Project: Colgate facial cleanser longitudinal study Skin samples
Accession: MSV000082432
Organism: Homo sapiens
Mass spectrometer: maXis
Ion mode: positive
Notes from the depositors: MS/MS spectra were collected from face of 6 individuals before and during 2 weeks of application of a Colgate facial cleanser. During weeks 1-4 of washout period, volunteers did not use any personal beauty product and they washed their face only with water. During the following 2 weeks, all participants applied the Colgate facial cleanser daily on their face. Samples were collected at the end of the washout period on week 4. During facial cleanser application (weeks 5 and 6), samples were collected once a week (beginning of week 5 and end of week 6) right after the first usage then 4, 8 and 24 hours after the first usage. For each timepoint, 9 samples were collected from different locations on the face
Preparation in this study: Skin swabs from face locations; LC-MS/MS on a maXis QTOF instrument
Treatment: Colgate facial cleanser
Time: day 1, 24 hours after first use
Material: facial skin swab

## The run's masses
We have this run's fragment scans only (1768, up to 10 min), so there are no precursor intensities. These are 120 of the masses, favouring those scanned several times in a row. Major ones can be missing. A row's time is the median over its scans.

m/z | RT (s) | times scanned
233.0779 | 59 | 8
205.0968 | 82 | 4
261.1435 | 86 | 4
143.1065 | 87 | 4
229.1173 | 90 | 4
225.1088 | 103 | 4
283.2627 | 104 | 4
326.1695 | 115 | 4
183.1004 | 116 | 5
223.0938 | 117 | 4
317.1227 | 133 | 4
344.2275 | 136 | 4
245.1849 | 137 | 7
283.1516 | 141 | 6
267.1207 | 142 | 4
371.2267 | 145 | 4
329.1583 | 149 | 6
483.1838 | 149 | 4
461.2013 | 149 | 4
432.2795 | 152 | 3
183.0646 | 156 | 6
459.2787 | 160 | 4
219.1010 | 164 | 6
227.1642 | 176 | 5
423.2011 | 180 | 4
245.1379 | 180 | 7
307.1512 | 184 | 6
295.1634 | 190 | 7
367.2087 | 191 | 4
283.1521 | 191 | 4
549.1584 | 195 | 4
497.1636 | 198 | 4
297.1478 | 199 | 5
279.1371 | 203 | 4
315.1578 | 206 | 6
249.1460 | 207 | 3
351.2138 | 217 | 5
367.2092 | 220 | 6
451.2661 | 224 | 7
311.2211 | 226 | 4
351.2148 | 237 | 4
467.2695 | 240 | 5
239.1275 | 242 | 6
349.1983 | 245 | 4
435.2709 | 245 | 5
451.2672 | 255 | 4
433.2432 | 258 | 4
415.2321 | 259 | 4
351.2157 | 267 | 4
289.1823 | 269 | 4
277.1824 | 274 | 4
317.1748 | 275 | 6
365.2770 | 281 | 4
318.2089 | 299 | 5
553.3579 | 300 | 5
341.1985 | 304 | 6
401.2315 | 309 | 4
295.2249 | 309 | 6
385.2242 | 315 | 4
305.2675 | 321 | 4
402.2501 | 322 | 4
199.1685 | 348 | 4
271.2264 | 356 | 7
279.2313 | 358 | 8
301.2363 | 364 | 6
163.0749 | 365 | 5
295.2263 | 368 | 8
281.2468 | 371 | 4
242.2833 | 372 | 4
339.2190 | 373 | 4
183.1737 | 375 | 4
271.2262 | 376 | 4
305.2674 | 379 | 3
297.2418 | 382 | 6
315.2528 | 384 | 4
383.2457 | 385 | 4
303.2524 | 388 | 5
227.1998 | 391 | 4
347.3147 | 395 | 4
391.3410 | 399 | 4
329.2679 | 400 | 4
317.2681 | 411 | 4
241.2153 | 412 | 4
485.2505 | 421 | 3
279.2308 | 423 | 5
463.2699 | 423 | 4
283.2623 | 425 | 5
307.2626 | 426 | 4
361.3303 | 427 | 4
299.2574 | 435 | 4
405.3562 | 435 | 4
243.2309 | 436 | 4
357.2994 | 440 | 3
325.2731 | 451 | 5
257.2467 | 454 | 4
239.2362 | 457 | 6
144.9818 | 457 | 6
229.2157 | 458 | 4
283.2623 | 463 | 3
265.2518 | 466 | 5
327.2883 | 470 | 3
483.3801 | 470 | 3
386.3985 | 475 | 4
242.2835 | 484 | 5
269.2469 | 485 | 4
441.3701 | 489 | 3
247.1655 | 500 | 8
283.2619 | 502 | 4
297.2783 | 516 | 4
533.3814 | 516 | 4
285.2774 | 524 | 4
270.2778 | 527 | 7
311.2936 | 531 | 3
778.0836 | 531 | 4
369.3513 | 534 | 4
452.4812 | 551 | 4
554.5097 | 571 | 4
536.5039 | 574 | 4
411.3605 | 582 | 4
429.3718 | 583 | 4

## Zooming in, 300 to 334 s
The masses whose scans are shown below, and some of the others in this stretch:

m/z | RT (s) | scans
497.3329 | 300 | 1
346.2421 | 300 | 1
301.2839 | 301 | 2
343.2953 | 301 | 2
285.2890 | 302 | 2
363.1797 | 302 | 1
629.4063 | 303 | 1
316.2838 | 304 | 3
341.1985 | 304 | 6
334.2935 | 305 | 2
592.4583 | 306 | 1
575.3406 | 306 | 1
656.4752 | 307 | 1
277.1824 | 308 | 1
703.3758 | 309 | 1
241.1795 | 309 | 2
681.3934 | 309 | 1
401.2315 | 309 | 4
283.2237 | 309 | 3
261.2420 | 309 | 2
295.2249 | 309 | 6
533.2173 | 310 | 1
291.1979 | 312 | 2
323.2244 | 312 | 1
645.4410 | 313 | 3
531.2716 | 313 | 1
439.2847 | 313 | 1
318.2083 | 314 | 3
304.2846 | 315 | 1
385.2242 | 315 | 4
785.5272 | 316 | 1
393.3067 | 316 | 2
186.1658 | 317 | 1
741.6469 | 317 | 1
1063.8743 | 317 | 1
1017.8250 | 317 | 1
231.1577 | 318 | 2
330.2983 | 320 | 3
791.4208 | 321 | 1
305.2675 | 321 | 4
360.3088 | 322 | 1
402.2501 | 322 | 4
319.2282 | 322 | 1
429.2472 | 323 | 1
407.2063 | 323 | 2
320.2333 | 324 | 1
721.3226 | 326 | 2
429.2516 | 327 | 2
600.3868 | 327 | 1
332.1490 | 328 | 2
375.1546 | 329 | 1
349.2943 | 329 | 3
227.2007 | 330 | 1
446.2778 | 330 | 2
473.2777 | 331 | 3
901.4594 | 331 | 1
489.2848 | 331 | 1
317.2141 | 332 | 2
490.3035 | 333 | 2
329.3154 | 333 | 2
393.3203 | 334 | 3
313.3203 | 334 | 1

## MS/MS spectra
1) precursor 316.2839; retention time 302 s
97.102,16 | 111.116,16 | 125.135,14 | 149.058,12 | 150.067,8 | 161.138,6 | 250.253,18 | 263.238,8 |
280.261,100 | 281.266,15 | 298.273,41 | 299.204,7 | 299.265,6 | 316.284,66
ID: Likely formula C18H37NO3 ([M+H]+, ion C18H38NO3+). (p = 0.75).
Possible structures (probability):
- FA 18:1+1O, CCCCCCCCC1OC1CCCCCCCC(=O)O as [M+NH4]+, p=10%
- CC1NC(CCCCCCCCCCC(O)CO)CCC1O as [M+H]+, p=4%
- Prosopine, CC(O)CCCCCCCCCCC1CCC(O)C(CO)N1 as [M+H]+, p=3%
- not listed, p=83%
Fragment ions:
- 97.102: C7H13+
- 111.116: C8H15+
- 250.253: C17H32N+
- 263.238: C18H31O+ (loss of 2 H2O + NH3)
- 280.261: C18H34NO+ (loss of 2 H2O)
- 298.273: C18H36NO2+ (loss of H2O)
- 316.284: C18H38NO3+ (precursor)

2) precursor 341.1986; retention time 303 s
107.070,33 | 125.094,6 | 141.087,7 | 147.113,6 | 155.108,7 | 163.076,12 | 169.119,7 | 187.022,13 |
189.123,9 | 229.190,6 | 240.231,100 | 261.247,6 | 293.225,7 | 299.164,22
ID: Best ion formula, uncertain: C15H33O6S+. A better scan would help confirm this.

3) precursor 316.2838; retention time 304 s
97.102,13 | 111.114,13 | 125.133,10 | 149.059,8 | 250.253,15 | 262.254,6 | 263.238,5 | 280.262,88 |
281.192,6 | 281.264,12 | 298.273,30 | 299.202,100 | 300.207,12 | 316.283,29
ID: Likely formula C18H37NO3 ([M+H]+, ion C18H38NO3+). (p = 0.86).
Fragment ions:
- 97.102: C7H13+
- 125.133: C9H17+ (loss of C9H21NO3)
- 250.253: C17H32N+
- 262.254: C18H32N+ (loss of 3 H2O)
- 263.238: C18H31O+ (loss of 2 H2O + NH3)
- 280.262: C18H34NO+ (loss of 2 H2O)
- 298.273: C18H36NO2+ (loss of H2O)
- 316.283: C18H38NO3+ (precursor)

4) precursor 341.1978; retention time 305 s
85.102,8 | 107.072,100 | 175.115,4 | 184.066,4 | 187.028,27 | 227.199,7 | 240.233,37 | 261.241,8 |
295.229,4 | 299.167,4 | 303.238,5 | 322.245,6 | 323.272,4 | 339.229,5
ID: Composition C15H33O6S+; not identified further. A better scan would help confirm this. Much of the strong signal is not assigned to this ion.

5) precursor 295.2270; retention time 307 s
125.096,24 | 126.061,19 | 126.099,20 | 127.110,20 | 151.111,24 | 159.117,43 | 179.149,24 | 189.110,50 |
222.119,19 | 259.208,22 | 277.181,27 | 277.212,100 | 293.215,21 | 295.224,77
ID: Best ion formula, uncertain: C18H31O3+. Much of the strong signal is not assigned to this ion.

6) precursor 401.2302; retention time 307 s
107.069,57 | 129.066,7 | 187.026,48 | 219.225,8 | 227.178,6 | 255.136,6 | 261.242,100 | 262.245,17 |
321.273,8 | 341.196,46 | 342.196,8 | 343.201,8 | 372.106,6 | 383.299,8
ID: Best ion formula, uncertain: C24H33O5+. A better scan would help confirm this. Much of the strong signal is not assigned to this ion.

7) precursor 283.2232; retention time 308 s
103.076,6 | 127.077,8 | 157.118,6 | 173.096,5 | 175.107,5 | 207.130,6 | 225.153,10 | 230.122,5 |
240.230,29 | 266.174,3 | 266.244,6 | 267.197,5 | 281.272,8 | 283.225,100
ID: Best ion formula, uncertain: C15H32NaO3+. This ion alone may not settle the call.

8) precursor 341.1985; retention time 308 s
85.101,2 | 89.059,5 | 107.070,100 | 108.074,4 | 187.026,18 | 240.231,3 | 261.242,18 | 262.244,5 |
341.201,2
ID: [M+H]+ of C15H32O6S; a weak lead is 2-(2-undecoxyethoxy)ethyl hydrogen sulfate, CCCCCCCCCCCOCCOCCOS(=O)(=O)O or something close to it. (p = 0.59). Class: Organic sulfuric acids and derivatives.
Fragment ions:
- 89.059: C4H9O2+
- 107.070: C4H11O3+
- 187.026: C4H11O6S+ (loss of C11H22)
- 261.242: C15H33O3+ (loss of SO3)
- 341.201: C15H33O6S+ (precursor)

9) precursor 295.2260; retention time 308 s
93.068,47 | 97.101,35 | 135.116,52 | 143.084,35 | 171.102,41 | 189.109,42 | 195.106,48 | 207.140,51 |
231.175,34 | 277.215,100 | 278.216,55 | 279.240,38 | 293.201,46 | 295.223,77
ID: Precursor loses H2O to 277.215. Low-mass fragments fit 97.101 C7H13+. No formula scored well. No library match.

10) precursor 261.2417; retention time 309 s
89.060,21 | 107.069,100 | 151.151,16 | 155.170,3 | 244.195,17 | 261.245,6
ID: Likely formula C15H32O3 ([M+H]+, ion C15H33O3+). (p = 0.79). Class: Organooxygen compounds.
Possible structures for C15H32O3 [M+H]+ (probability):
- 2-(2-undecoxyethoxy)ethanol, CCCCCCCCCCCOCCOCCO, p=7%
- 2-(2-undecan-5-yloxyethoxy)ethanol, CCCCCCC(CCCC)OCCOCCO, p=4%
- 2-(2-undecan-3-yloxyethoxy)ethanol, CCCCCCCCC(CC)OCCOCCO, p=3%
- not listed, p=86%
Fragment ions:
- 107.069: C4H11O3+ (loss of C11H22)
- 261.245: C15H33O3+ (precursor)

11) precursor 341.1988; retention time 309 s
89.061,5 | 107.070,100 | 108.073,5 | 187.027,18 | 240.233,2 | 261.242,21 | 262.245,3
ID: [M+H]+ of C15H32O6S; a weak lead is 2-(2-undecoxyethoxy)ethyl hydrogen sulfate, CCCCCCCCCCCOCCOCCOS(=O)(=O)O or something close to it. (p = 0.59). Class: Organic sulfuric acids and derivatives.
Fragment ions:
- 89.061: C4H9O2+
- 107.070: C4H11O3+
- 187.027: C4H11O6S+ (loss of C11H22)
- 261.242: C15H33O3+ (loss of SO3)

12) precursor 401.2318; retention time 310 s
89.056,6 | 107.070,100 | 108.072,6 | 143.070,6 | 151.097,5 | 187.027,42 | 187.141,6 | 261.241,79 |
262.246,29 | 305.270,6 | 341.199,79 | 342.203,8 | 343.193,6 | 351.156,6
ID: Best ion formula, uncertain: C24H33O5+. A better scan would help confirm this. Much of the strong signal is not assigned to this ion.

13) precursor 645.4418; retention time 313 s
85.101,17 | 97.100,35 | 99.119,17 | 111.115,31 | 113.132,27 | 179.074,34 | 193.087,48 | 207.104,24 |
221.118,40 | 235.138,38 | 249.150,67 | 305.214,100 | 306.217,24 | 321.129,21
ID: Composition C32H69O8S2+; not identified further. (p = 0.95).
Fragment ions:
- 85.101: C6H13+
- 113.132: C8H17+
- 179.074: C7H15O3S+
- 193.087: C11H13O3+
- 207.104: C9H19O3S+
- 221.118: C13H17O3+
- 235.138: C11H23O3S+
- 305.214: C16H33O3S+

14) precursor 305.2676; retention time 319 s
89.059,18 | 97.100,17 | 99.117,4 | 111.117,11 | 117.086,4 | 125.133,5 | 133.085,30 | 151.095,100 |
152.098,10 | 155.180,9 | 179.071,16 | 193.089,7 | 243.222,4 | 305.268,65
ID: Likely formula C17H36O4 ([M+H]+, ion C17H37O4+). (p = 0.94).
Possible structures for C17H36O4 [M+H]+ (probability):
- 2-[2-(2-undecoxyethoxy)ethoxy]ethanol, CCCCCCCCCCCOCCOCCOCCO, p=57%
- not listed, p=43%
Fragment ions:
- 97.100: C7H13+
- 99.117: C7H15+
- 111.117: C8H15+
- 125.133: C9H17+
- 151.095: C6H15O4+ (loss of C11H22)
- 155.180: C11H23+ (loss of C6H14O4)
- 305.268: C17H37O4+ (precursor)

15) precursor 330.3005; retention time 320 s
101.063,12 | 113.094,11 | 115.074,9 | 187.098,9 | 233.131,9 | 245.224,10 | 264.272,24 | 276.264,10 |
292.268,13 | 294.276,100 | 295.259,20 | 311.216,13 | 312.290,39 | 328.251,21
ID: Composition C19H40NO3+; not identified further. (p = 0.96).
Possible structures for C19H39NO3 [M+H]+ (probability):
- Penaresidin A, CCC(C)C(O)CCCCCCCCCCC1NC(CO)C1O, p=6%
- Penaresidin B, CC(C)CC(O)CCCCCCCCCCC1NC(CO)C1O, p=4%
- not listed, p=90%
Fragment ions:
- 245.224: C18H29+
- 294.276: C19H36NO+ (loss of 2 H2O)
- 312.290: C19H38NO2+ (loss of H2O)

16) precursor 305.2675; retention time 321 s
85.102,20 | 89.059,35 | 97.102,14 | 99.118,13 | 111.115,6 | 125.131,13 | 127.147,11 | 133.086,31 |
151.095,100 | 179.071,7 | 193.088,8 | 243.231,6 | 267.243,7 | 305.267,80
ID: Likely formula C17H36O4 ([M+H]+, ion C17H37O4+). (p = 0.93). Class: Organooxygen compounds.
Possible structures for C17H36O4 [M+H]+ (probability):
- 2-[2-(2-undecoxyethoxy)ethoxy]ethanol, CCCCCCCCCCCOCCOCCOCCO, p=56%
- not listed, p=44%
Fragment ions:
- 85.102: C6H13+
- 97.102: C7H13+
- 99.118: C7H15+
- 125.131: C9H17+
- 127.147: C9H19+ (loss of C8H18O4)
- 151.095: C6H15O4+ (loss of C11H22)
- 243.231: C15H31O2+ (loss of C2H6O2)
- 305.267: C17H37O4+ (precursor)

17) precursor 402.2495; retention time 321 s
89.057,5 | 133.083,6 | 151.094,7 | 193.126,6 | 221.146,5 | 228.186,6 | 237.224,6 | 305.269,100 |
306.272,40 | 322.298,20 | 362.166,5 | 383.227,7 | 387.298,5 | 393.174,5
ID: Likely formula C17H36O7S ([M+NH4]+, ion C17H40NO7S+). (p = 0.82). Class: Organic sulfuric acids and derivatives. This ion alone may not settle the call.
Fragment ions:
- 193.126: C9H21O2S+
- 305.269: C17H37O4+ (loss of H3NO3S)

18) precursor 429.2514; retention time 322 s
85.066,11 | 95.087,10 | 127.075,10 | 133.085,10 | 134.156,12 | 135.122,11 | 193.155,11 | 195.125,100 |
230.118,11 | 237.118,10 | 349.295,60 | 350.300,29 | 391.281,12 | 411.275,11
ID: Composition C19H41O8S+; not identified further. A better scan would help confirm this.

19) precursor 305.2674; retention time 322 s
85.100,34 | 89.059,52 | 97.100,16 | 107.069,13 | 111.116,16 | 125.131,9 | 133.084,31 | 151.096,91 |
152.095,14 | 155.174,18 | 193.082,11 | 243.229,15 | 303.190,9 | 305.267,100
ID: Likely formula C17H36O4 ([M+H]+, ion C17H37O4+). (p = 0.94). Class: Organooxygen compounds.
Possible structures for C17H36O4 [M+H]+ (probability):
- 2-[2-(2-undecoxyethoxy)ethoxy]ethanol, CCCCCCCCCCCOCCOCCOCCO, p=57%
- not listed, p=43%
Fragment ions:
- 85.100: C6H13+
- 97.100: C7H13+
- 107.069: C4H11O3+ (loss of C13H26O)
- 111.116: C8H15+
- 151.096: C6H15O4+ (loss of C11H22)
- 305.267: C17H37O4+ (precursor)

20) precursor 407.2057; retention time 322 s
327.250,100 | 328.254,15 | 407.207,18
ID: Comes out with scan 17, and together they fit one molecule, C17H36O7S, as [M+NH4]+ there and [M+Na]+ here. That would make the ion C17H36NaO7S+.
Possible structures for C17H36O7S [M+Na]+ (probability):
- 2-[2-(2-undecoxyethoxy)ethoxy]ethyl hydrogen sulfate, CCCCCCCCCCCOCCOCCOCCOS(=O)(=O)O, p=45%
- not listed, p=55%
Fragment ions:
- 327.250: C17H36NaO4+ (loss of SO3)
- 407.207: C17H36NaO7S+ (precursor)

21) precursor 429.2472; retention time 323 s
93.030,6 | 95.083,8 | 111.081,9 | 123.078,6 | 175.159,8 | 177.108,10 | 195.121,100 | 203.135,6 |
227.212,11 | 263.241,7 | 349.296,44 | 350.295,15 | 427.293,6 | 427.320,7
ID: Likely formula C19H40O8S ([M+H]+, ion C19H41O8S+). (p = 0.82). Class: Organic sulfuric acids and derivatives. A better scan would help confirm this.
Possible structures for C19H40O8S [M+H]+ (probability):
- CCCCCCCCCCCOCCOCCOCCOCCOS(=O)(=O)O, p=43%
- not listed, p=57%
Fragment ions:
- 111.081: C7H11O+
- 349.296: C19H41O5+ (loss of SO3)

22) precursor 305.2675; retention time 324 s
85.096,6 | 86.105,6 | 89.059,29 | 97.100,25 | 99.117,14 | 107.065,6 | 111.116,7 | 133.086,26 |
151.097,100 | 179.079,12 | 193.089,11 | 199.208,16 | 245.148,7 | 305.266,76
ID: Likely formula C17H36O4 ([M+H]+, ion C17H37O4+). (p = 0.95). Class: Organooxygen compounds.
Possible structures for C17H36O4 [M+H]+ (probability):
- 2-[2-(2-undecoxyethoxy)ethoxy]ethanol, CCCCCCCCCCCOCCOCCOCCO, p=29%
- 2-[2-[2-(3-methyldecoxy)ethoxy]ethoxy]ethanol, CCCCCCCC(C)CCOCCOCCOCCO, p=7%
- 2-[2-[2-(2-methyldecoxy)ethoxy]ethoxy]ethanol, CCCCCCCCC(C)COCCOCCOCCO, p=4%
- not listed, p=60%
Fragment ions:
- 97.100: C7H13+
- 99.117: C7H15+
- 111.116: C8H15+
- 151.097: C6H15O4+ (loss of C11H22)
- 305.266: C17H37O4+ (precursor)

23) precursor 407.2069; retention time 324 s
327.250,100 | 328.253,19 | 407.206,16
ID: Elutes with scan 17, and together they fit one molecule, C17H36O7S, as [M+NH4]+ there and [M+Na]+ here. That would make the ion C17H36NaO7S+.
Possible structures for C17H36O7S [M+Na]+ (probability):
- 2-[2-(2-undecoxyethoxy)ethoxy]ethyl hydrogen sulfate, CCCCCCCCCCCOCCOCCOCCOS(=O)(=O)O, p=46%
- not listed, p=54%
Fragment ions:
- 327.250: C17H36NaO4+ (loss of SO3)
- 407.206: C17H36NaO7S+ (precursor)

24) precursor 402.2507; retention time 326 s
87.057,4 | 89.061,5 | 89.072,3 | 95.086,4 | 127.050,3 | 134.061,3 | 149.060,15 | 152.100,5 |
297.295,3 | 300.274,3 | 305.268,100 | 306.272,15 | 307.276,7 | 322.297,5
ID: Likely formula C17H36O7S ([M+NH4]+, ion C17H40NO7S+). A better scan would help confirm this. (p = 0.80).
Possible structures for C17H36O7S [M+NH4]+ (probability):
- 2-[2-(2-undecoxyethoxy)ethoxy]ethyl hydrogen sulfate, CCCCCCCCCCCOCCOCCOCCOS(=O)(=O)O, p=34%
- not listed, p=66%
Fragment ions:
- 149.060: C9H9O2+
- 305.268: C17H37O4+ (loss of H3NO3S)

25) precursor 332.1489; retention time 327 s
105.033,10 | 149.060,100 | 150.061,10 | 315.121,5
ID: Composition C18H22NO5+; not identified further. (p = 0.98). Class: Benzene and substituted derivatives.
Fragment ions:
- 105.033: C7H5O+
- 149.060: C9H9O2+ (loss of C9H13NO3)
- 315.121: C18H19O5+ (loss of NH3)

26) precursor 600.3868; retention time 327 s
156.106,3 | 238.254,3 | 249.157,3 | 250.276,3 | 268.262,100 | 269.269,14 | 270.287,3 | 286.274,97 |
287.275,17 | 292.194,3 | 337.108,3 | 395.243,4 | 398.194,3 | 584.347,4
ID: Tentative formulas, best first: C28H59NO10P+, score 0.22. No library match.

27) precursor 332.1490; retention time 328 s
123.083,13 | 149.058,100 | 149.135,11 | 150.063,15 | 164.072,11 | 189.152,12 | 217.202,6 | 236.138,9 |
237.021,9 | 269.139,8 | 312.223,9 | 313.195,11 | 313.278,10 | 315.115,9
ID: Composition C18H22NO5+; not identified further. Much of the strong signal is not assigned to this ion.

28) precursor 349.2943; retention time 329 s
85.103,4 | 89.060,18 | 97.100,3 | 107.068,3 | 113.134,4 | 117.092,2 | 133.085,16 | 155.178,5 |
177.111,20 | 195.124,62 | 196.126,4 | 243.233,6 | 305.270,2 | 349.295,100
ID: Likely formula C19H40O5 ([M+H]+, ion C19H41O5+). (p = 0.94). Class: Organooxygen compounds.
Possible structures for C19H40O5 [M+H]+ (probability):
- 2-[2-[2-(2-undecoxyethoxy)ethoxy]ethoxy]ethanol, CCCCCCCCCCCOCCOCCOCCOCCO, p=7%
- 2-[2-[2-(2-undecan-2-yloxyethoxy)ethoxy]ethoxy]ethanol, CCCCCCCCCC(C)OCCOCCOCCOCCO, p=6%
- not listed, p=87%
Fragment ions:
- 97.100: C7H13+
- 195.124: C8H19O5+ (loss of C11H22)
- 243.233: C15H31O2+ (loss of C4H10O3)
- 349.295: C19H41O5+ (precursor)

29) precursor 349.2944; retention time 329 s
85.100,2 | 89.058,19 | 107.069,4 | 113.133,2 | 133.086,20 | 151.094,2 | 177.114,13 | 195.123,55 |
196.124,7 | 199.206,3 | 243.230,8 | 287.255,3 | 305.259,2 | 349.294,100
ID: Likely formula C19H40O5 ([M+H]+, ion C19H41O5+). (p = 0.95).
Possible structures for C19H40O5 [M+H]+ (probability):
- 2-[2-[2-(2-undecoxyethoxy)ethoxy]ethoxy]ethanol, CCCCCCCCCCCOCCOCCOCCOCCO, p=7%
- 2-[2-[2-(2-undecan-2-yloxyethoxy)ethoxy]ethoxy]ethanol, CCCCCCCCCC(C)OCCOCCOCCOCCO, p=6%
- not listed, p=87%
Fragment ions:
- 107.069: C4H11O3+
- 195.123: C8H19O5+ (loss of C11H22)
- 199.206: C13H27O+ (loss of C6H14O4)
- 243.230: C15H31O2+ (loss of C4H10O3)
- 349.294: C19H41O5+ (precursor)

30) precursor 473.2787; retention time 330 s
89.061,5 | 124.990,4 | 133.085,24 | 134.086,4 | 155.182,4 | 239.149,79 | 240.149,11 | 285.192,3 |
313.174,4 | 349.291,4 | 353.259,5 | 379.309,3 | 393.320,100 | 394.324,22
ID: Best ion formula, uncertain: C21H45O9S+. This ion alone may not settle the call. (p = 0.67).
Fragment ions:
- 133.085: C6H13O3+
- 239.149: C10H23O6+
- 393.320: C21H45O6+ (loss of SO3)

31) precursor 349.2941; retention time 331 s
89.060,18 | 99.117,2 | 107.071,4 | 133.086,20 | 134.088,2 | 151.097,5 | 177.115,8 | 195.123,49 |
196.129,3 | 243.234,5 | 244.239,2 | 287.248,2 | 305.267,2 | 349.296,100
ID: Likely formula C19H40O5 ([M+H]+, ion C19H41O5+). (p = 0.95). Class: Organooxygen compounds.
Possible structures for C19H40O5 [M+H]+ (probability):
- 2-[2-[2-(2-undecoxyethoxy)ethoxy]ethoxy]ethanol, CCCCCCCCCCCOCCOCCOCCOCCO, p=7%
- 2-[2-[2-(2-undecan-2-yloxyethoxy)ethoxy]ethoxy]ethanol, CCCCCCCCCC(C)OCCOCCOCCOCCO, p=6%
- not listed, p=87%
Fragment ions:
- 107.071: C4H11O3+
- 151.097: C6H15O4+ (loss of C13H26O)
- 195.123: C8H19O5+ (loss of C11H22)
- 305.267: C17H37O4+ (loss of C2H4O)
- 349.296: C19H41O5+ (precursor)

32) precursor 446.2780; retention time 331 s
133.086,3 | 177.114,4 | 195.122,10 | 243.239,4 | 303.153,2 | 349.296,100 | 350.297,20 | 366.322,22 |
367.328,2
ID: [M+NH4]+ of C19H40O8S; a weak lead is CCCCCCCCCCCOCCOCCOCCOCCOS(=O)(=O)O or something close to it. (p = 0.61). Class: Organic sulfuric acids and derivatives.
Fragment ions:
- 195.122: C8H19O5+
- 349.296: C19H41O5+ (loss of H3NO3S)

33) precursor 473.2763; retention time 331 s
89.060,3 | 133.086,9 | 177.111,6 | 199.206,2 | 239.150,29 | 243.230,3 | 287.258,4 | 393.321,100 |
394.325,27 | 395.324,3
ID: Likely formula C21H44O9S ([M+H]+, ion C21H45O9S+). (p = 0.91).
Possible structures for C21H44O9S [M+H]+ (probability):
- CCCCCCCCCCCOCCOCCOCCOCCOCCOS(=O)(=O)O (in silico), p=20%
- not listed, p=80%
Fragment ions:
- 133.086: C6H13O3+
- 177.111: C8H17O4+
- 239.150: C10H23O6+
- 287.258: C17H35O3+ (loss of C4H10O6S)
- 393.321: C21H45O6+ (loss of SO3)

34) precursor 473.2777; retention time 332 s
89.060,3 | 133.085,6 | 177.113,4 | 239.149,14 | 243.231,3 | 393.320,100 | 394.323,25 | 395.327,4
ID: Likely formula C21H44O9S ([M+H]+, ion C21H45O9S+). (p = 0.91). Class: Organic sulfuric acids and derivatives.
Possible structures for C21H44O9S [M+H]+ (probability):
- CCCCCCCCCCCOCCOCCOCCOCCOCCOS(=O)(=O)O (in silico), p=20%
- not listed, p=80%
Fragment ions:
- 133.085: C6H13O3+
- 177.113: C8H17O4+
- 239.149: C10H23O6+
- 393.320: C21H45O6+ (loss of SO3)

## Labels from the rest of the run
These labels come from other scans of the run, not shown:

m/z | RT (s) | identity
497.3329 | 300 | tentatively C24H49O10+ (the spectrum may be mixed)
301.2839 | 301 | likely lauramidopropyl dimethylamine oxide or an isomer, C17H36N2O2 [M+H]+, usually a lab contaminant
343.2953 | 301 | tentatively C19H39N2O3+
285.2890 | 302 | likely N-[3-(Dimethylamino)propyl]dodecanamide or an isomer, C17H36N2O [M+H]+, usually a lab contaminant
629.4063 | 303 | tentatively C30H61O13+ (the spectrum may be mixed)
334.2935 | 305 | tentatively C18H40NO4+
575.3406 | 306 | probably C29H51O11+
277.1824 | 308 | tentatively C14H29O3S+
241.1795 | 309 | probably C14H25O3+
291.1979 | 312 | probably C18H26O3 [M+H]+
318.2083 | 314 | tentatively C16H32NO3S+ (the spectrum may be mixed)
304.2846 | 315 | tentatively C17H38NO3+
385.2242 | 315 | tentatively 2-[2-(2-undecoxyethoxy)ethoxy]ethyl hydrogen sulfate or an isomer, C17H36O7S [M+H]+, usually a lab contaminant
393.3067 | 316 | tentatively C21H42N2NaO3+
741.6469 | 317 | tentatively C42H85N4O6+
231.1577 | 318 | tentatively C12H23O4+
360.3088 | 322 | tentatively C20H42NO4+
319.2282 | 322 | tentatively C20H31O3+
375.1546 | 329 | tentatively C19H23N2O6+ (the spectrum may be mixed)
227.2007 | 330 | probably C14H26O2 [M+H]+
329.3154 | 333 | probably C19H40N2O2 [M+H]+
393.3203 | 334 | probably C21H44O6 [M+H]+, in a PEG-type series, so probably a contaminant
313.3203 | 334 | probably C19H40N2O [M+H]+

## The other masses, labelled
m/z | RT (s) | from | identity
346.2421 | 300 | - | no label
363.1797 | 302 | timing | probably [M+Na]+ of the molecule that gives 341.1985 (tentatively 2-(2-undecoxyethoxy)ethyl hydrogen sulfate or an isomer), usually a lab contaminant
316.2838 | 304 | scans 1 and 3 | probably C18H37NO3 [M+H]+
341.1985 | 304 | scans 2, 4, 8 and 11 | tentatively 2-(2-undecoxyethoxy)ethyl hydrogen sulfate or an isomer, C15H32O6S [M+H]+, usually a lab contaminant
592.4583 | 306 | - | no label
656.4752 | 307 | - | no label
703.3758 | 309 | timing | probably [2M+Na]+ of the molecule that gives 341.1985 (tentatively 2-(2-undecoxyethoxy)ethyl hydrogen sulfate or an isomer), usually a lab contaminant
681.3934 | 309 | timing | probably [2M+H]+ of the molecule that gives 341.1985 (tentatively 2-(2-undecoxyethoxy)ethyl hydrogen sulfate or an isomer), usually a lab contaminant
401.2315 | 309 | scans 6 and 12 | tentatively C24H33O5+ (the spectrum may be mixed)
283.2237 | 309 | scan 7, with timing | probably [M+Na]+ of the molecule that gives 261.2420 (C15H32O3), in a PEG-type series, so probably a contaminant
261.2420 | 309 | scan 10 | probably C15H32O3 [M+H]+, in a PEG-type series, so probably a contaminant
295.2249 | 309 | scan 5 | tentatively C18H31O3+ (the spectrum may be mixed)
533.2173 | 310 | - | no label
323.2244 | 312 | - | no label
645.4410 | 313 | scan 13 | C32H69O8S2+
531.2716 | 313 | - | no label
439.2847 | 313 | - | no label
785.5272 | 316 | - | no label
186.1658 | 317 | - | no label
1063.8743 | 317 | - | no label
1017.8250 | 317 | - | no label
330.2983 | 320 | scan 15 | C19H40NO3+
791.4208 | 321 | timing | probably [2M+Na]+ of the molecule that gives 402.2501 (C17H36O7S)
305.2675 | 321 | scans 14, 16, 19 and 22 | probably C17H36O4 [M+H]+, in a PEG-type series, so probably a contaminant
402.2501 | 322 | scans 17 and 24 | probably C17H36O7S [M+NH4]+
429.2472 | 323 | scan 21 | probably C19H40O8S [M+H]+
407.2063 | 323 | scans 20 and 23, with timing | probably [M+Na]+ of the molecule that gives 402.2501 (C17H36O7S)
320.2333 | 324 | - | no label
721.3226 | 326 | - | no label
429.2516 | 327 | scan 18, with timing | probably [M+H]+ of the molecule that gives 446.2778 (tentatively CCCCCCCCCCCOCCOCCOCCOCCOS(=O)(=O)O or an isomer), usually a lab contaminant
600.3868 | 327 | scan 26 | no label
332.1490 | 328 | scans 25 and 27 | C18H22NO5+
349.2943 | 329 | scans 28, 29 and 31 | probably C19H40O5 [M+H]+, in a PEG-type series, so probably a contaminant
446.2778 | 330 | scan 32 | tentatively CCCCCCCCCCCOCCOCCOCCOCCOS(=O)(=O)O or an isomer, C19H40O8S [M+NH4]+, usually a lab contaminant
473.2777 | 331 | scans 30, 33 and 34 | probably C21H44O9S [M+H]+, in a PEG-type series, so probably a contaminant
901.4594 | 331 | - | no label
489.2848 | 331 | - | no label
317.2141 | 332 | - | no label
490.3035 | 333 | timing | probably [M+NH4]+ of the molecule that gives 473.2777 (C21H44O9S), in a PEG-type series, so probably a contaminant

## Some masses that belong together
- At 304 s, 4 masses probably come from one molecule, tentatively 2-(2-undecoxyethoxy)ethyl hydrogen sulfate or an isomer (C15H32O6S), usually a lab contaminant: 341.1985 [M+H]+, 363.1797 [M+Na]+, 681.3934 [2M+H]+ and 703.3758 [2M+Na]+.
- At 309 s, 2 masses probably come from one molecule, C15H32O3, in a PEG-type series, so probably a contaminant: 261.2420 [M+H]+ and 283.2237 [M+Na]+.
- At 322 s, 3 masses probably come from one molecule, C17H36O7S: 402.2501 [M+NH4]+, 407.2063 [M+Na]+ and 791.4208 [2M+Na]+.
- At 330 s, 2 masses probably come from one molecule, tentatively CCCCCCCCCCCOCCOCCOCCOCCOS(=O)(=O)O or an isomer (C19H40O8S), usually a lab contaminant: 446.2778 [M+NH4]+ and 429.2516 [M+H]+.
- At 331 s, 2 masses probably come from one molecule, C21H44O9S, in a PEG-type series, so probably a contaminant: 473.2777 [M+H]+ and 490.3035 [M+NH4]+.